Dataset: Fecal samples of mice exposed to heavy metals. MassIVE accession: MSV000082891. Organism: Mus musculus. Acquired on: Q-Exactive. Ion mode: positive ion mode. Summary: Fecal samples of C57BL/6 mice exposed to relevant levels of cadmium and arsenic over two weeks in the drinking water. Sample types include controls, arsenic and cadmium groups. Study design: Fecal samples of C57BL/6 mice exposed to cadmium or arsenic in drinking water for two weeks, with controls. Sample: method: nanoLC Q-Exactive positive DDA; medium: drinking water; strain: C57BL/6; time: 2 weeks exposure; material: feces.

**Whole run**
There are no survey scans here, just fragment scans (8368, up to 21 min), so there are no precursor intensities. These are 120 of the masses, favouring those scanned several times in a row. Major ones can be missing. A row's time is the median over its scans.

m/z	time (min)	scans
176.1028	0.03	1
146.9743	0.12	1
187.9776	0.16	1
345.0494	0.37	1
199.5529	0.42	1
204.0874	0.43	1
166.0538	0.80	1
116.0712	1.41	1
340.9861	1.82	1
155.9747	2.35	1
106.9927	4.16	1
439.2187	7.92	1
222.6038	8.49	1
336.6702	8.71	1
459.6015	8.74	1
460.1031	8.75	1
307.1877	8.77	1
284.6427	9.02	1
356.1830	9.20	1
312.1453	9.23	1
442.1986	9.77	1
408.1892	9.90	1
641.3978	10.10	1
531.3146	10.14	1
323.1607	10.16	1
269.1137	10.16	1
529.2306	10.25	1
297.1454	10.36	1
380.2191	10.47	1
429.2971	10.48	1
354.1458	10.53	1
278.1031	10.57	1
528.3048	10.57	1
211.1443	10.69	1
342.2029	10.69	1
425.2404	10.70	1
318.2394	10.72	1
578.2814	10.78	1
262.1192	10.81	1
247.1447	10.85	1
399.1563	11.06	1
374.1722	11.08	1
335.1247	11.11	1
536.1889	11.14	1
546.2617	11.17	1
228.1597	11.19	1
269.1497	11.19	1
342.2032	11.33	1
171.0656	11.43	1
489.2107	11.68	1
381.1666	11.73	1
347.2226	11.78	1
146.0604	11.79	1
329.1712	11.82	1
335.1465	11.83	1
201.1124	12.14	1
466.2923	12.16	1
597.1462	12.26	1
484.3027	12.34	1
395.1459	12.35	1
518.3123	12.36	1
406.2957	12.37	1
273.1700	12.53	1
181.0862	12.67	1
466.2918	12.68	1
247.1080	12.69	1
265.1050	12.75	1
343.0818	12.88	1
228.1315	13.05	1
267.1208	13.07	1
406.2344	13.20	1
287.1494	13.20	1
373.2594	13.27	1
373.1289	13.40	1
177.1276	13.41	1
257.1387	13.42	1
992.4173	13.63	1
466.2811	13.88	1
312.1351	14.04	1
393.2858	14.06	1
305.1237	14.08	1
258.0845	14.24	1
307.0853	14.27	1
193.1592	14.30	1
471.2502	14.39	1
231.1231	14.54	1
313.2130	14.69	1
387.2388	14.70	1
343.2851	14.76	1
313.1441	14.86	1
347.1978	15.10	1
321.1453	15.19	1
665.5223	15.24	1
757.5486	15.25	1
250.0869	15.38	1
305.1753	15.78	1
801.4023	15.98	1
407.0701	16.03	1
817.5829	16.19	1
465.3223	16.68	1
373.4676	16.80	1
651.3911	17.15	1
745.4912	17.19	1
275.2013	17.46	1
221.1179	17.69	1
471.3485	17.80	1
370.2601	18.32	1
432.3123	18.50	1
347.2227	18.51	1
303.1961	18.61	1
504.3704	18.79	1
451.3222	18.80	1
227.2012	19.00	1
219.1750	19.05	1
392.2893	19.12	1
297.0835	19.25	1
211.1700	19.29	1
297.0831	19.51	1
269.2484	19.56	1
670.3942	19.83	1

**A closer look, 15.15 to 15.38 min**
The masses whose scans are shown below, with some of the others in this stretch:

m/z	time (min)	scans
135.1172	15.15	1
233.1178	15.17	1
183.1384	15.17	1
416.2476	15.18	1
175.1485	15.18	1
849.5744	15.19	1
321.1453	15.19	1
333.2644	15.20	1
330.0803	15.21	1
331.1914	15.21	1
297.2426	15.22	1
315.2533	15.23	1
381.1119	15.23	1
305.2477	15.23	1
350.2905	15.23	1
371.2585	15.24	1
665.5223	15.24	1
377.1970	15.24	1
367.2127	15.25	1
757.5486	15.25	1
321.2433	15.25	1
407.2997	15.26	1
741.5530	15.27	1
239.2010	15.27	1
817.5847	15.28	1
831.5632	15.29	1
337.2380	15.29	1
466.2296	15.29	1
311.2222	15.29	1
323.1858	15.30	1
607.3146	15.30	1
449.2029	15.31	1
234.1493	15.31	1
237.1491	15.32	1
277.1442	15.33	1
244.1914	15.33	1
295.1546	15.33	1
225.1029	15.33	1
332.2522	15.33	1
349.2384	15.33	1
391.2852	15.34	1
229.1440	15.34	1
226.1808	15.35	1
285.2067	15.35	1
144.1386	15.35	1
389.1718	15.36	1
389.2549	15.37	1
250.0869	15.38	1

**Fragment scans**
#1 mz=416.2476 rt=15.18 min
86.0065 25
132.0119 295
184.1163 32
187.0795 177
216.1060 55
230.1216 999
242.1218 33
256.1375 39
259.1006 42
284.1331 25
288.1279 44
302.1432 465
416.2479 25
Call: Formula only (level 4): C21H37NO5S, [M+H]+.
Peak assignments: 132.0119: C4H6NO2S+; 187.0795: C9H15O2S+; 216.1060: C10H18NO2S+; 230.1216: C11H20NO2S+; 259.1006: C12H19O4S+; 288.1279: C13H22NO4S+; 302.1432: C14H24NO4S+; 416.2479: precursor

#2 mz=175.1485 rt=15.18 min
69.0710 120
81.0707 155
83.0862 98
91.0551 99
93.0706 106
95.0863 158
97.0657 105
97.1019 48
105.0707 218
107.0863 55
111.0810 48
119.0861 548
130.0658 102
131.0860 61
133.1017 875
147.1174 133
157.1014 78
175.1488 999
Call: Ion formula C13H19+; adduct and structure open. Confidence 1.00.
Peak assignments: 69.0710: C5H9+; 81.0707: C6H9+ (C7H10 lost); 83.0862: C6H11+ (C7H8 lost); 91.0551: C7H7+ (C6H12 lost); 93.0706: C7H9+ (C6H10 lost); 95.0863: C7H11+ (C6H8 lost); 97.1019: C7H13+ (C6H6 lost); 105.0707: C8H9+ (C5H10 lost); 107.0863: C8H11+ (C5H8 lost); 119.0861: C9H11+ (C4H8 lost); 131.0860: C10H11+ (C3H8 lost); 133.1017: C10H13+ (C3H6 lost); 147.1174: C11H15+ (C2H4 lost); 175.1488: precursor

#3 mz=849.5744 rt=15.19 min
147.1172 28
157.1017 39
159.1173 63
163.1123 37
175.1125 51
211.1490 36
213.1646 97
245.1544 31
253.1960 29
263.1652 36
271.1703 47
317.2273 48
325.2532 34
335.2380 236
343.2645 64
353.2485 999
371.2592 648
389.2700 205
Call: Ion formula C48H81O12+; adduct and structure open. Confidence 1.00. Class: Steroids and steroid derivatives.
Peak assignments: 159.1173: C12H15+; 175.1125: C12H15O+; 213.1646: C16H21+; 271.1703: C18H23O2+; 317.2273: C24H29+; 335.2380: C24H31O+; 343.2645: C23H35O2+; 353.2485: C24H33O2+; 371.2592: C24H35O3+; 389.2700: C24H37O4+

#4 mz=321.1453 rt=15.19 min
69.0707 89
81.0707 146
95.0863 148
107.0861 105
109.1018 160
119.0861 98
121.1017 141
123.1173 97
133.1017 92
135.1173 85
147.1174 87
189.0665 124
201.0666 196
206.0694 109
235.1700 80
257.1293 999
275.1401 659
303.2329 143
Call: C16H21N2O5+; most likely C16H20N2O5 as [M+H]+. No structure assigned. Confidence 0.80.
Peak assignments: 69.0707: C5H9+; 81.0707: C6H9+; 95.0863: C7H11+; 107.0861: C8H11+; 109.1018: C8H13+; 119.0861: C9H11+; 121.1017: C9H13+; 123.1173: C9H15+; 133.1017: C10H13+; 135.1173: C10H15+; 147.1174: C11H15+; 189.0665: C10H9N2O2+; 201.0666: C11H9N2O2+; 206.0694: C10H10N2O3+•; 257.1293: C15H17N2O2+ (CH2O2 + H2O lost); 275.1401: C15H19N2O3+ (CH2O2 lost)

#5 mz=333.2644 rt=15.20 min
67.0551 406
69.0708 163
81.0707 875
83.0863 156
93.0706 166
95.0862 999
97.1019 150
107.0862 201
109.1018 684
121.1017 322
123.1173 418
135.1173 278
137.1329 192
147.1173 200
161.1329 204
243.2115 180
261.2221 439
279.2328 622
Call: C18H37O5+; most likely C18H36O5 as [M+H]+. No structure assigned. Confidence 0.97. Class: Fatty Acyls.
Peak assignments: 67.0551: C5H7+; 69.0708: C5H9+; 81.0707: C6H9+; 83.0863: C6H11+; 93.0706: C7H9+; 95.0862: C7H11+; 97.1019: C7H13+; 107.0862: C8H11+; 109.1018: C8H13+; 121.1017: C9H13+; 123.1173: C9H15+; 135.1173: C10H15+; 137.1329: C10H17+; 147.1173: C11H15+; 161.1329: C12H17+; 243.2115: C18H27+; 261.2221: C18H29O+; 279.2328: C18H31O2+ (3 H2O lost)
Candidates for C18H36O5 [M+H]+, with the chance of each: CCCCCC(O)C(O)CC(O)CCCCCCCCC(=O)O (in silico) (0.05); 9,10,13-trihydroxystearic acid, CCCCCC(O)CCC(O)C(O)CCCCCCCC(=O)O (0.04); 9,12,13-trihydroxyoctadecanoic acid, CCCCCC(O)C(O)CCC(O)CCCCCCCC(=O)O (in silico) (0.03); something else (0.88)

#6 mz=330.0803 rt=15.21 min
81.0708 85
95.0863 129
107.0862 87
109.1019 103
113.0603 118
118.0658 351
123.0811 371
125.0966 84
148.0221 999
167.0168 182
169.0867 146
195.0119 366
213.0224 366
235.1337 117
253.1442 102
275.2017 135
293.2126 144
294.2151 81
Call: C17H16NO4S+; most likely C17H15NO4S as [M+H]+. No structure assigned. Confidence 0.98.
Peak assignments: 81.0708: C6H9+; 95.0863: C7H11+; 107.0862: C8H11+; 113.0603: C6H9O2+; 118.0658: C8H8N+; 123.0811: C8H11O+; 148.0221: C8H6NS+; 167.0168: C8H7O2S+; 195.0119: C9H7O3S+; 213.0224: C9H9O4S+

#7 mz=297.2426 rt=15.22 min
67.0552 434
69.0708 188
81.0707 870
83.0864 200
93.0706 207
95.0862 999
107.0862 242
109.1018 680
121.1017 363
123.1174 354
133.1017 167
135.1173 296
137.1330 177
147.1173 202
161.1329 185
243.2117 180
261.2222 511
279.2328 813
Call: Ion formula C18H33O3+; adduct and structure open. Confidence 1.00.
Peak assignments: 67.0552: C5H7+; 69.0708: C5H9+; 81.0707: C6H9+; 83.0864: C6H11+; 93.0706: C7H9+; 95.0862: C7H11+; 107.0862: C8H11+; 109.1018: C8H13+; 121.1017: C9H13+; 123.1174: C9H15+; 133.1017: C10H13+; 135.1173: C10H15+; 137.1330: C10H17+; 147.1173: C11H15+; 161.1329: C12H17+; 243.2117: C18H27+ (3 H2O lost); 261.2222: C18H29O+ (2 H2O lost); 279.2328: C18H31O2+ (H2O lost)

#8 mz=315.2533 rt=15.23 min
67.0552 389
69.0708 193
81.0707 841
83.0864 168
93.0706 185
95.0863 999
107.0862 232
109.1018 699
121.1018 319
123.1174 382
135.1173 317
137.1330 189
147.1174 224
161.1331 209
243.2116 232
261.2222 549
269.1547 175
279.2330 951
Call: C18H35O4+; most likely C18H34O4 as [M+H]+. No structure assigned. Confidence 0.81.
Peak assignments: 67.0552: C5H7+; 69.0708: C5H9+; 81.0707: C6H9+; 83.0864: C6H11+; 93.0706: C7H9+; 95.0863: C7H11+; 107.0862: C8H11+; 109.1018: C8H13+; 121.1018: C9H13+; 123.1174: C9H15+; 135.1173: C10H15+; 137.1330: C10H17+; 147.1174: C11H15+; 161.1331: C12H17+; 243.2116: C18H27+; 261.2222: C18H29O+ (3 H2O lost); 279.2330: C18H31O2+ (2 H2O lost)
Candidates for C18H34O4 [M+H]+, with the chance of each: 18-hydroxy-(9,10)-epoxy-octadecanoate, O=C(O)CCCCCCCC1OC1CCCCCCCCO (0.10); something else (0.90)

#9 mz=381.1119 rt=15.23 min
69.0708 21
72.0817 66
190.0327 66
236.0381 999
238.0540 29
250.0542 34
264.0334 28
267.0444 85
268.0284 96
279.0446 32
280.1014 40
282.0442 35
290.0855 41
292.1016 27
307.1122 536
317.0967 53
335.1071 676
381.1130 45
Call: C17H21N2O6S+; most likely C17H20N2O6S as [M+H]+. No structure assigned. Confidence 0.85. Class: Carboxylic acids and derivatives.
Peak assignments: 72.0817: C4H10N+; 190.0327: C10H8NOS+; 236.0381: C11H10NO3S+; 267.0444: C11H11N2O4S+; 268.0284: C11H10NO5S+; 280.1014: C14H18NO3S+; 290.0855: C15H16NO3S+ (C2H5NO3 lost); 307.1122: C15H19N2O3S+ (C2H2O3 lost); 317.0967: C16H17N2O3S+ (CH2O2 + H2O lost); 335.1071: C16H19N2O4S+ (CH2O2 lost); 381.1130: precursor

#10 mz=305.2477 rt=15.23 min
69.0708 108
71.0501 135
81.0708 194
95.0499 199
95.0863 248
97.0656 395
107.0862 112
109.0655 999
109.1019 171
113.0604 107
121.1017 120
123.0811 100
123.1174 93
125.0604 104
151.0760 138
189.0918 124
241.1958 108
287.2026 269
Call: Ion formula C20H33O2+; adduct and structure open. Confidence 0.99.
Peak assignments: 69.0708: C5H9+; 71.0501: C4H7O+; 81.0708: C6H9+; 95.0499: C6H7O+; 95.0863: C7H11+; 97.0656: C6H9O+; 107.0862: C8H11+; 109.0655: C7H9O+; 109.1019: C8H13+; 113.0604: C6H9O2+; 121.1017: C9H13+; 123.0811: C8H11O+; 123.1174: C9H15+; 125.0604: C7H9O2+; 151.0760: C9H11O2+; 241.1958: C18H25+

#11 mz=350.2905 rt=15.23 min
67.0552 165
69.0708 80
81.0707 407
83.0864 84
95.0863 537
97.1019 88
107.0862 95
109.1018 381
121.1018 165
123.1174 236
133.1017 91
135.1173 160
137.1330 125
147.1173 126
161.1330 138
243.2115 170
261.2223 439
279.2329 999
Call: Elutes with scan 5, and the two masses fit one molecule, C18H36O5, as [M+H]+ there and [M+NH4]+ here. The ion is then C18H40NO5+.
Peak assignments: 67.0552: C5H7+; 69.0708: C5H9+; 81.0707: C6H9+; 83.0864: C6H11+; 95.0863: C7H11+; 97.1019: C7H13+; 107.0862: C8H11+; 109.1018: C8H13+; 121.1018: C9H13+; 123.1174: C9H15+; 133.1017: C10H13+; 135.1173: C10H15+; 137.1330: C10H17+; 147.1173: C11H15+; 161.1330: C12H17+; 261.2223: C18H29O+; 279.2329: C18H31O2+
Candidates for C18H36O5 [M+NH4]+, with the chance of each: Isophloionolic acid, O=C(O)CCCCCCCC(O)C(O)CCCCCCCCO (0.19); something else (0.81)

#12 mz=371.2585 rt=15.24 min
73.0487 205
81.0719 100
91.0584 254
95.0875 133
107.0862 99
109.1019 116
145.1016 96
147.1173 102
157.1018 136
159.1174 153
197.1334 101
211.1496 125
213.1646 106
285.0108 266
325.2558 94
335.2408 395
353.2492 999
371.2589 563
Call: Ion formula C24H35O3+; adduct and structure open. Confidence 1.00. Class: Steroids and steroid derivatives.
Peak assignments: 107.0862: C8H11+; 109.1019: C8H13+; 145.1016: C11H13+; 147.1173: C11H15+; 157.1018: C12H13+; 159.1174: C12H15+; 197.1334: C15H17+; 211.1496: C16H19+; 213.1646: C16H21+; 325.2558: C23H33O+ (CH2O2 lost); 353.2492: C24H33O2+ (H2O lost); 371.2589: precursor

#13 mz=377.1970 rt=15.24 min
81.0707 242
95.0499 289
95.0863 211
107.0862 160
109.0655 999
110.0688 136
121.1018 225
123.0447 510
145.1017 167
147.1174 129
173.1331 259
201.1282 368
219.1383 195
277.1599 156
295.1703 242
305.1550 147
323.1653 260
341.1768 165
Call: Ion formula C21H29O6+; adduct and structure open. Confidence 1.00.
Peak assignments: 81.0707: C6H9+; 95.0499: C6H7O+; 95.0863: C7H11+; 107.0862: C8H11+; 109.0655: C7H9O+; 121.1018: C9H13+; 123.0447: C7H7O2+; 145.1017: C11H13+; 147.1174: C11H15+; 173.1331: C13H17+; 201.1282: C14H17O+; 219.1383: C14H19O2+; 277.1599: C20H21O+; 295.1703: C20H23O2+; 305.1550: C21H21O2+; 323.1653: C21H23O3+ (3 H2O lost); 341.1768: C21H25O4+ (2 H2O lost)

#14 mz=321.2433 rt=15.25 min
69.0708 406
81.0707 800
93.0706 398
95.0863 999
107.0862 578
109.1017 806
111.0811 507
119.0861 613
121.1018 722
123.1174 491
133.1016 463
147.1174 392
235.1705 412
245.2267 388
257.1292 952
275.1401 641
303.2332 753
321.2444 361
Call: C20H33O3+; most likely C20H32O3 as [M+H]+. No structure assigned. Confidence 0.84.
Peak assignments: 69.0708: C5H9+; 81.0707: C6H9+; 93.0706: C7H9+; 95.0863: C7H11+; 107.0862: C8H11+; 109.1017: C8H13+; 111.0811: C7H11O+; 119.0861: C9H11+; 121.1018: C9H13+; 123.1174: C9H15+; 133.1016: C10H13+; 147.1174: C11H15+; 235.1705: C15H23O2+ (C5H10O lost); 245.2267: C18H29+ (C2H4O3 lost); 303.2332: C20H31O2+ (H2O lost); 321.2444: precursor

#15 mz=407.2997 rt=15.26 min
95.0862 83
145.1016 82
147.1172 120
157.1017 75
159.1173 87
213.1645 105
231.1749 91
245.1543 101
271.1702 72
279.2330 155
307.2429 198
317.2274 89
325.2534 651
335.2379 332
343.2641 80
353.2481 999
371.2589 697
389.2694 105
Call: [M+NH4]+ of C24H36O4; best candidate, uncertain: 3,12-Diketocholanic acid, CC(CCC(=O)O)C1CCC2C3CCC4CC(=O)CCC4(C)C3CC(=O)C12C. Confidence 0.50. Class: Steroids and steroid derivatives. The selected precursor is its M+1 isotope peak.

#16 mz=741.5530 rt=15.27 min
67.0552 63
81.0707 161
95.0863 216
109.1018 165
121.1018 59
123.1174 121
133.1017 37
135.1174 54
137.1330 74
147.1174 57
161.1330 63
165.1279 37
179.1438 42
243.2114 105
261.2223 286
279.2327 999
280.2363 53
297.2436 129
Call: Tentative composition C42H77O10+. Confidence 0.56.
Peak assignments: 67.0552: C5H7+; 81.0707: C6H9+; 95.0863: C7H11+; 109.1018: C8H13+; 121.1018: C9H13+; 123.1174: C9H15+; 135.1174: C10H15+; 137.1330: C10H17+; 147.1174: C11H15+; 161.1330: C12H17+; 179.1438: C12H19O+; 243.2114: C18H27+; 261.2223: C18H29O+; 279.2327: C18H31O2+; 297.2436: C18H33O3+

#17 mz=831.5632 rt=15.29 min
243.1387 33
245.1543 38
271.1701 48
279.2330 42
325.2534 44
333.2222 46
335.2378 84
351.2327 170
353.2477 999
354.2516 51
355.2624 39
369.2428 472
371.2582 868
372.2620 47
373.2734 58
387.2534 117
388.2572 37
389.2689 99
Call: Tentative composition C48H79O11+. Another ion of the same compound would help confirm this.

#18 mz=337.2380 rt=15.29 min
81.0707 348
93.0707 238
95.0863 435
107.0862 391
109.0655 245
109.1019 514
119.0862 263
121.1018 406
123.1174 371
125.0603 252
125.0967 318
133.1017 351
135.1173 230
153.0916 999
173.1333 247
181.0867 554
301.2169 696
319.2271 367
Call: Ion formula C20H33O4+; adduct and structure open. Confidence 1.00.
Peak assignments: 81.0707: C6H9+; 93.0707: C7H9+; 95.0863: C7H11+; 107.0862: C8H11+; 109.0655: C7H9O+; 109.1019: C8H13+; 119.0862: C9H11+; 121.1018: C9H13+; 123.1174: C9H15+; 125.0603: C7H9O2+; 125.0967: C8H13O+; 133.1017: C10H13+; 135.1173: C10H15+; 153.0916: C9H13O2+; 173.1333: C13H17+; 181.0867: C10H13O3+; 301.2169: C20H29O2+ (2 H2O lost); 319.2271: C20H31O3+ (H2O lost)

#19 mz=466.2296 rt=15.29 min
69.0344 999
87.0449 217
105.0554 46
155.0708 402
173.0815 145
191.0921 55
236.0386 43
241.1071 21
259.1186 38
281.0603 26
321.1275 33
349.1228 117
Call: [M+NH4]+ of C20H32O11; best candidate, uncertain: CC(O)CC(=O)OC(C)CC(=O)OC(C)CC(=O)OC(C)CC(=O)OC(C)CC(=O)O. Confidence 0.67. Class: Carboxylic acids and derivatives.
Peak assignments: 69.0344: C4H5O+; 87.0449: C4H7O2+; 105.0554: C4H9O3+; 155.0708: C8H11O3+; 173.0815: C8H13O4+; 191.0921: C8H15O5+
Candidates for C20H32O11 [M+NH4]+, with the chance of each: CC(O)CC(=O)OC(C)CC(=O)OC(C)CC(=O)OC(C)CC(=O)OC(C)CC(=O)O (0.67); something else (0.33)

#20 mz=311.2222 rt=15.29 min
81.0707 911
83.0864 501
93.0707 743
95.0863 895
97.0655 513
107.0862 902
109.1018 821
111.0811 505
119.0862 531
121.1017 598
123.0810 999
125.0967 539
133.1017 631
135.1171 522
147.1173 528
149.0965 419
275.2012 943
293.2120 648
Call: Ion formula C18H31O4+; adduct and structure open. Confidence 1.00. Class: Fatty Acyls.
Peak assignments: 81.0707: C6H9+; 83.0864: C6H11+; 93.0707: C7H9+; 95.0863: C7H11+; 97.0655: C6H9O+; 107.0862: C8H11+; 109.1018: C8H13+; 111.0811: C7H11O+; 119.0862: C9H11+; 121.1017: C9H13+; 123.0810: C8H11O+; 125.0967: C8H13O+; 133.1017: C10H13+; 135.1171: C10H15+; 147.1173: C11H15+; 149.0965: C10H13O+; 275.2012: C18H27O2+ (2 H2O lost); 293.2120: C18H29O3+ (H2O lost)

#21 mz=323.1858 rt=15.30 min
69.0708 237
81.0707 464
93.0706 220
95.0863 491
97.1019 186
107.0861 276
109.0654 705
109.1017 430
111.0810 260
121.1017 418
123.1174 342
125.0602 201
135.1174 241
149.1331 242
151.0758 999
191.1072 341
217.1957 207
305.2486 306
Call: C18H27O5+; most likely C18H26O5 as [M+H]+. No structure assigned. Confidence 0.84.
Peak assignments: 69.0708: C5H9+; 81.0707: C6H9+; 93.0706: C7H9+; 95.0863: C7H11+; 97.1019: C7H13+; 107.0861: C8H11+; 109.0654: C7H9O+; 109.1017: C8H13+; 111.0810: C7H11O+; 121.1017: C9H13+; 123.1174: C9H15+; 125.0602: C7H9O2+; 135.1174: C10H15+; 149.1331: C11H17+; 151.0758: C9H11O2+; 191.1072: C12H15O2+; 217.1957: C16H25+

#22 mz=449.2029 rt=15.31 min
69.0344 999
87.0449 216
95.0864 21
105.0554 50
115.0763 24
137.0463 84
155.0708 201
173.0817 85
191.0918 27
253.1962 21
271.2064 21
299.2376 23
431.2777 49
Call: Appears at about the same time as scan 19, and the two masses fit one molecule, C20H32O11, as [M+NH4]+ there and [M+H]+ here. Tentatively CC(O)CC(=O)OC(C)CC(=O)OC(C)CC(=O)OC(C)CC(=O)OC(C)CC(=O)O or a related isomer (C20H32O11, [M+H]+). Confidence 0.52. Class: Carboxylic acids and derivatives.
Peak assignments: 69.0344: C4H5O+; 87.0449: C4H7O2+; 105.0554: C4H9O3+; 155.0708: C8H11O3+; 173.0817: C8H13O4+
Candidates for C20H32O11 [M+H]+, with the chance of each: CC(O)CC(=O)OC(C)CC(=O)OC(C)CC(=O)OC(C)CC(=O)OC(C)CC(=O)O (0.44); something else (0.56)

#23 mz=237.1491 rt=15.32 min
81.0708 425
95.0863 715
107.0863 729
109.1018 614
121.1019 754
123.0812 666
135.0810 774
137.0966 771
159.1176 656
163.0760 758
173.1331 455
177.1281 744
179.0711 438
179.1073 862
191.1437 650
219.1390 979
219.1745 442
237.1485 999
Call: Ion formula C14H21O3+; adduct and structure open. Confidence 1.00.
Peak assignments: 81.0708: C6H9+; 95.0863: C7H11+; 107.0863: C8H11+; 109.1018: C8H13+; 121.1019: C9H13+; 123.0812: C8H11O+; 135.0810: C9H11O+; 137.0966: C9H13O+; 159.1176: C12H15+ (C2H6O3 lost); 163.0760: C10H11O2+ (C4H10O lost); 173.1331: C13H17+ (CH2O2 + H2O lost); 177.1281: C12H17O+ (C2H4O2 lost); 179.0711: C10H11O3+ (C4H10 lost); 179.1073: C11H15O2+ (C3H6O lost); 191.1437: C13H19O+ (CH2O2 lost); 219.1390: C14H19O2+ (H2O lost); 237.1485: precursor

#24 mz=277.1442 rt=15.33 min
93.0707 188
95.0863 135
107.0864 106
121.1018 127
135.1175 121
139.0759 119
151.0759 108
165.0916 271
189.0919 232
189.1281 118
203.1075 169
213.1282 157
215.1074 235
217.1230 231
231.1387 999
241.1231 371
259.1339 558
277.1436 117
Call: Ion formula C16H21O4+; adduct and structure open. Confidence 1.00.
Peak assignments: 93.0707: C7H9+; 95.0863: C7H11+; 107.0864: C8H11+; 121.1018: C9H13+; 135.1175: C10H15+; 139.0759: C8H11O2+; 151.0759: C9H11O2+; 165.0916: C10H13O2+; 189.0919: C12H13O2+ (C4H8O2 lost); 189.1281: C13H17O+ (C3H4O3 lost); 203.1075: C13H15O2+ (C3H6O2 lost); 213.1282: C15H17O+ (CH2O2 + H2O lost); 215.1074: C14H15O2+ (C2H6O2 lost); 217.1230: C14H17O2+ (C2H4O2 lost); 231.1387: C15H19O2+ (CH2O2 lost); 241.1231: C16H17O2+ (2 H2O lost); 259.1339: C16H19O3+ (H2O lost); 277.1436: precursor

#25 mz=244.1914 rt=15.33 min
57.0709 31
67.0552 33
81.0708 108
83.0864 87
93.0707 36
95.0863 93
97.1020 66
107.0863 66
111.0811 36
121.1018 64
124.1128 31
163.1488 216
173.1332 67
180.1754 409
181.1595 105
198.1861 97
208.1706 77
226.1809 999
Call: C13H26NO3+; most likely C13H25NO3 as [M+H]+. No structure assigned. Confidence 0.99. Class: Fatty Acyls.
Peak assignments: 81.0708: C6H9+; 83.0864: C6H11+; 95.0863: C7H11+; 97.1020: C7H13+; 107.0863: C8H11+; 121.1018: C9H13+; 163.1488: C12H19+; 173.1332: C13H17+; 180.1754: C12H22N+ (CH2O2 + H2O lost); 181.1595: C12H21O+ (CH5NO2 lost); 198.1861: C12H24NO+ (CH2O2 lost); 208.1706: C13H22NO+ (2 H2O lost); 226.1809: C13H24NO2+ (H2O lost)
Candidates for C13H25NO3 [M+H]+, with the chance of each: 13-amino-13-oxotridecanoic acid, NC(=O)CCCCCCCCCCCC(=O)O (in silico) (0.21); something else (0.79)

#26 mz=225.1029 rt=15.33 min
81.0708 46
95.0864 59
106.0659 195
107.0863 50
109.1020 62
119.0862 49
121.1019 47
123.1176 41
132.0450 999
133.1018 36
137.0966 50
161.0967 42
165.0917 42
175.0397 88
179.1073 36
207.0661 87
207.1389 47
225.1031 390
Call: Tentative composition C14H13N2O+. Confidence 0.59.
Peak assignments: 81.0708: C6H9+; 106.0659: C7H8N+; 132.0450: C8H6NO+ (C6H7N lost); 225.1031: precursor

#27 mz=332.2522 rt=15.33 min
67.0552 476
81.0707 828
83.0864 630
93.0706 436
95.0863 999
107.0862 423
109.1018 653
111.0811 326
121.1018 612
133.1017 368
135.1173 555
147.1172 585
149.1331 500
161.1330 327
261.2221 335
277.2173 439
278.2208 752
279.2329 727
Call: Precursor loses 3 H2O to 278.2208. Fragments with one fitting formula: 121.1018 C9H13+, 111.0811 C7H11O+, 109.1018 C8H13+, 107.0862 C8H11+, 95.0863 C7H11+, 93.0706 C7H9+, 83.0864 C6H11+, 81.0707 C6H9+, 67.0552 C5H7+. No confident formula. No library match.

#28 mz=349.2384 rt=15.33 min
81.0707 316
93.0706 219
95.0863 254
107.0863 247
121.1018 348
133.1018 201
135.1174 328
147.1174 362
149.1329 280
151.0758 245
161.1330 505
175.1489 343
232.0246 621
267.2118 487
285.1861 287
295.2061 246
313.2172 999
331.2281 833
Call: Ion formula C21H33O4+; adduct and structure open. Confidence 1.00.
Peak assignments: 81.0707: C6H9+; 93.0706: C7H9+; 95.0863: C7H11+; 107.0863: C8H11+; 121.1018: C9H13+; 133.1018: C10H13+; 135.1174: C10H15+; 147.1174: C11H15+; 149.1329: C11H17+; 151.0758: C9H11O2+; 161.1330: C12H17+; 175.1489: C13H19+; 267.2118: C20H27+; 285.1861: C19H25O2+; 295.2061: C21H27O+ (3 H2O lost); 313.2172: C21H29O2+ (2 H2O lost); 331.2281: C21H31O3+ (H2O lost)

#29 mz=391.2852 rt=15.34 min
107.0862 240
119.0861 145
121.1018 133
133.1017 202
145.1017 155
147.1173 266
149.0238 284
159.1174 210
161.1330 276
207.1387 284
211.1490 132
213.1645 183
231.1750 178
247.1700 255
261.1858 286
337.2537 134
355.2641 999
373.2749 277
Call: Ion formula C24H39O4+; adduct and structure open. Confidence 1.00. Class: Steroids and steroid derivatives.
Peak assignments: 107.0862: C8H11+; 119.0861: C9H11+; 121.1018: C9H13+; 133.1017: C10H13+; 145.1017: C11H13+; 147.1173: C11H15+; 149.0238: C8H5O3+; 159.1174: C12H15+; 161.1330: C12H17+; 207.1387: C13H19O2+; 211.1490: C16H19+; 213.1645: C16H21+; 231.1750: C16H23O+; 247.1700: C16H23O2+; 261.1858: C17H25O2+; 337.2537: C24H33O+ (3 H2O lost); 355.2641: C24H35O2+ (2 H2O lost); 373.2749: C24H37O3+ (H2O lost)

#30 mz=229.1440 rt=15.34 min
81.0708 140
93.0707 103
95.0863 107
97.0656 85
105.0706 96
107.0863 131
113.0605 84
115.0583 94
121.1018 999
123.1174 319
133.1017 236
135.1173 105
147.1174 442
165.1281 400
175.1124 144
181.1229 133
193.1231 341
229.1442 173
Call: [M+H]+ of C12H20O4. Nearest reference: FA 12:2;O2; the fit is partial. Belongs to fatty acid.
Peak assignments: 81.0708: C6H9+; 93.0707: C7H9+; 95.0863: C7H11+; 97.0656: C6H9O+; 105.0706: C8H9+; 107.0863: C8H11+; 113.0605: C6H9O2+; 121.1018: C9H13+; 123.1174: C9H15+; 133.1017: C10H13+; 147.1174: C11H15+; 165.1281: C11H17O+ (CH2O2 + H2O lost); 175.1124: C12H15O+ (3 H2O lost); 193.1231: C12H17O2+ (2 H2O lost); 229.1442: precursor

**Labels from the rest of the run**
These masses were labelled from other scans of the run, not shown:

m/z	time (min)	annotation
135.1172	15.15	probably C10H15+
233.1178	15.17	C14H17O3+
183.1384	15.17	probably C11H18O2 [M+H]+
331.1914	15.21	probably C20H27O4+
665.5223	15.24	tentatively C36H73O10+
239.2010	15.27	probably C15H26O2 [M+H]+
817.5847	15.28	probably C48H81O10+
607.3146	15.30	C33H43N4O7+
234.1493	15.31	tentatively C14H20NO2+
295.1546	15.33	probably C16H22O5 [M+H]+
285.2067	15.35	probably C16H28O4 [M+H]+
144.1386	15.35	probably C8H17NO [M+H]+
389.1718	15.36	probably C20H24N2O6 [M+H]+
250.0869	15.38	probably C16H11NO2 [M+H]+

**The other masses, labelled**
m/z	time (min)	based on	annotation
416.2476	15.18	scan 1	probably C21H37NO5S [M+H]+
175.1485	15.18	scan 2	C13H19+
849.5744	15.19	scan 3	C48H81O12+
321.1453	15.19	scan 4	probably C16H20N2O5 [M+H]+
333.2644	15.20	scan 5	probably C18H36O5 [M+H]+
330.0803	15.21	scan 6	probably C17H15NO4S [M+H]+
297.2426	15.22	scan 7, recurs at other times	C18H33O3+ (perhaps background, or a peak's tail)
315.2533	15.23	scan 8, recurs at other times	probably C18H34O4 [M+H]+ (perhaps background, or a peak's tail)
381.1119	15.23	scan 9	probably C17H20N2O6S [M+H]+
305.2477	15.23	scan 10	C20H33O2+
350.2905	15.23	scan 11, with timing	probably [M+NH4]+ of the molecule that gives 333.2644 (C18H36O5)
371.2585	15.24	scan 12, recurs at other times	C24H35O3+ (perhaps background, or a peak's tail)
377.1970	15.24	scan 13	C21H29O6+
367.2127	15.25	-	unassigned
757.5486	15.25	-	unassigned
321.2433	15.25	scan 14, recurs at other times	probably C20H32O3 [M+H]+ (perhaps background, or a peak's tail)
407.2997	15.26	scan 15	perhaps an isotope peak of C24H40NO4+
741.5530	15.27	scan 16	tentatively C42H77O10+
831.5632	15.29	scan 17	tentatively C48H79O11+
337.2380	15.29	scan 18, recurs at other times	C20H33O4+ (perhaps background, or a peak's tail)
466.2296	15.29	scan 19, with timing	probably [M+NH4]+ of the molecule that gives 449.2029 (C20H32O11)
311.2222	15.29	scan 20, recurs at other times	C18H31O4+ (perhaps background, or a peak's tail)
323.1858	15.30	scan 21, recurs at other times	probably C18H26O5 [M+H]+ (perhaps background, or a peak's tail)
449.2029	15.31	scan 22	tentatively CC(O)CC(=O)OC(C)CC(=O)OC(C)CC(=O)OC(C)CC(=O)OC(C)CC(=O)O or an isomer, C20H32O11 [M+H]+
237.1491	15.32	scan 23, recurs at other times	C14H21O3+ (perhaps background, or a peak's tail)
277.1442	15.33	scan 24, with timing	probably [M+H-H2O]+ of the molecule that gives 295.1546 (C16H22O5)
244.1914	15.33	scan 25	probably C13H25NO3 [M+H]+
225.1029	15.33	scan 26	tentatively C14H13N2O+
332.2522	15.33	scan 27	unassigned
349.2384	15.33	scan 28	C21H33O4+
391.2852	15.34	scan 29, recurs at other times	C24H39O4+ (perhaps background, or a peak's tail)
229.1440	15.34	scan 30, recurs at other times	tentatively FA 12:2;O2 or an isomer, C12H20O4 [M+H]+ (perhaps background, or a peak's tail)
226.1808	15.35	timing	probably [M+H-H2O]+ of the molecule that gives 244.1914 (C13H25NO3)
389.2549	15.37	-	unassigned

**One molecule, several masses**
- At 15.20 min, 2 masses probably come from one molecule, C18H36O5: 333.2644 [M+H]+ and 350.2905 [M+NH4]+.
- At 15.31 min, 2 masses probably come from one molecule, tentatively CC(O)CC(=O)OC(C)CC(=O)OC(C)CC(=O)OC(C)CC(=O)OC(C)CC(=O)O or an isomer (C20H32O11): 449.2029 [M+H]+ and 466.2296 [M+NH4]+.
- At 15.33 min, 2 masses probably come from one molecule, C13H25NO3: 244.1914 [M+H]+ and 226.1808 [M+H-H2O]+.
- At 15.33 min, 2 masses probably come from one molecule, C16H22O5: 295.1546 [M+H]+ and 277.1442 [M+H-H2O]+.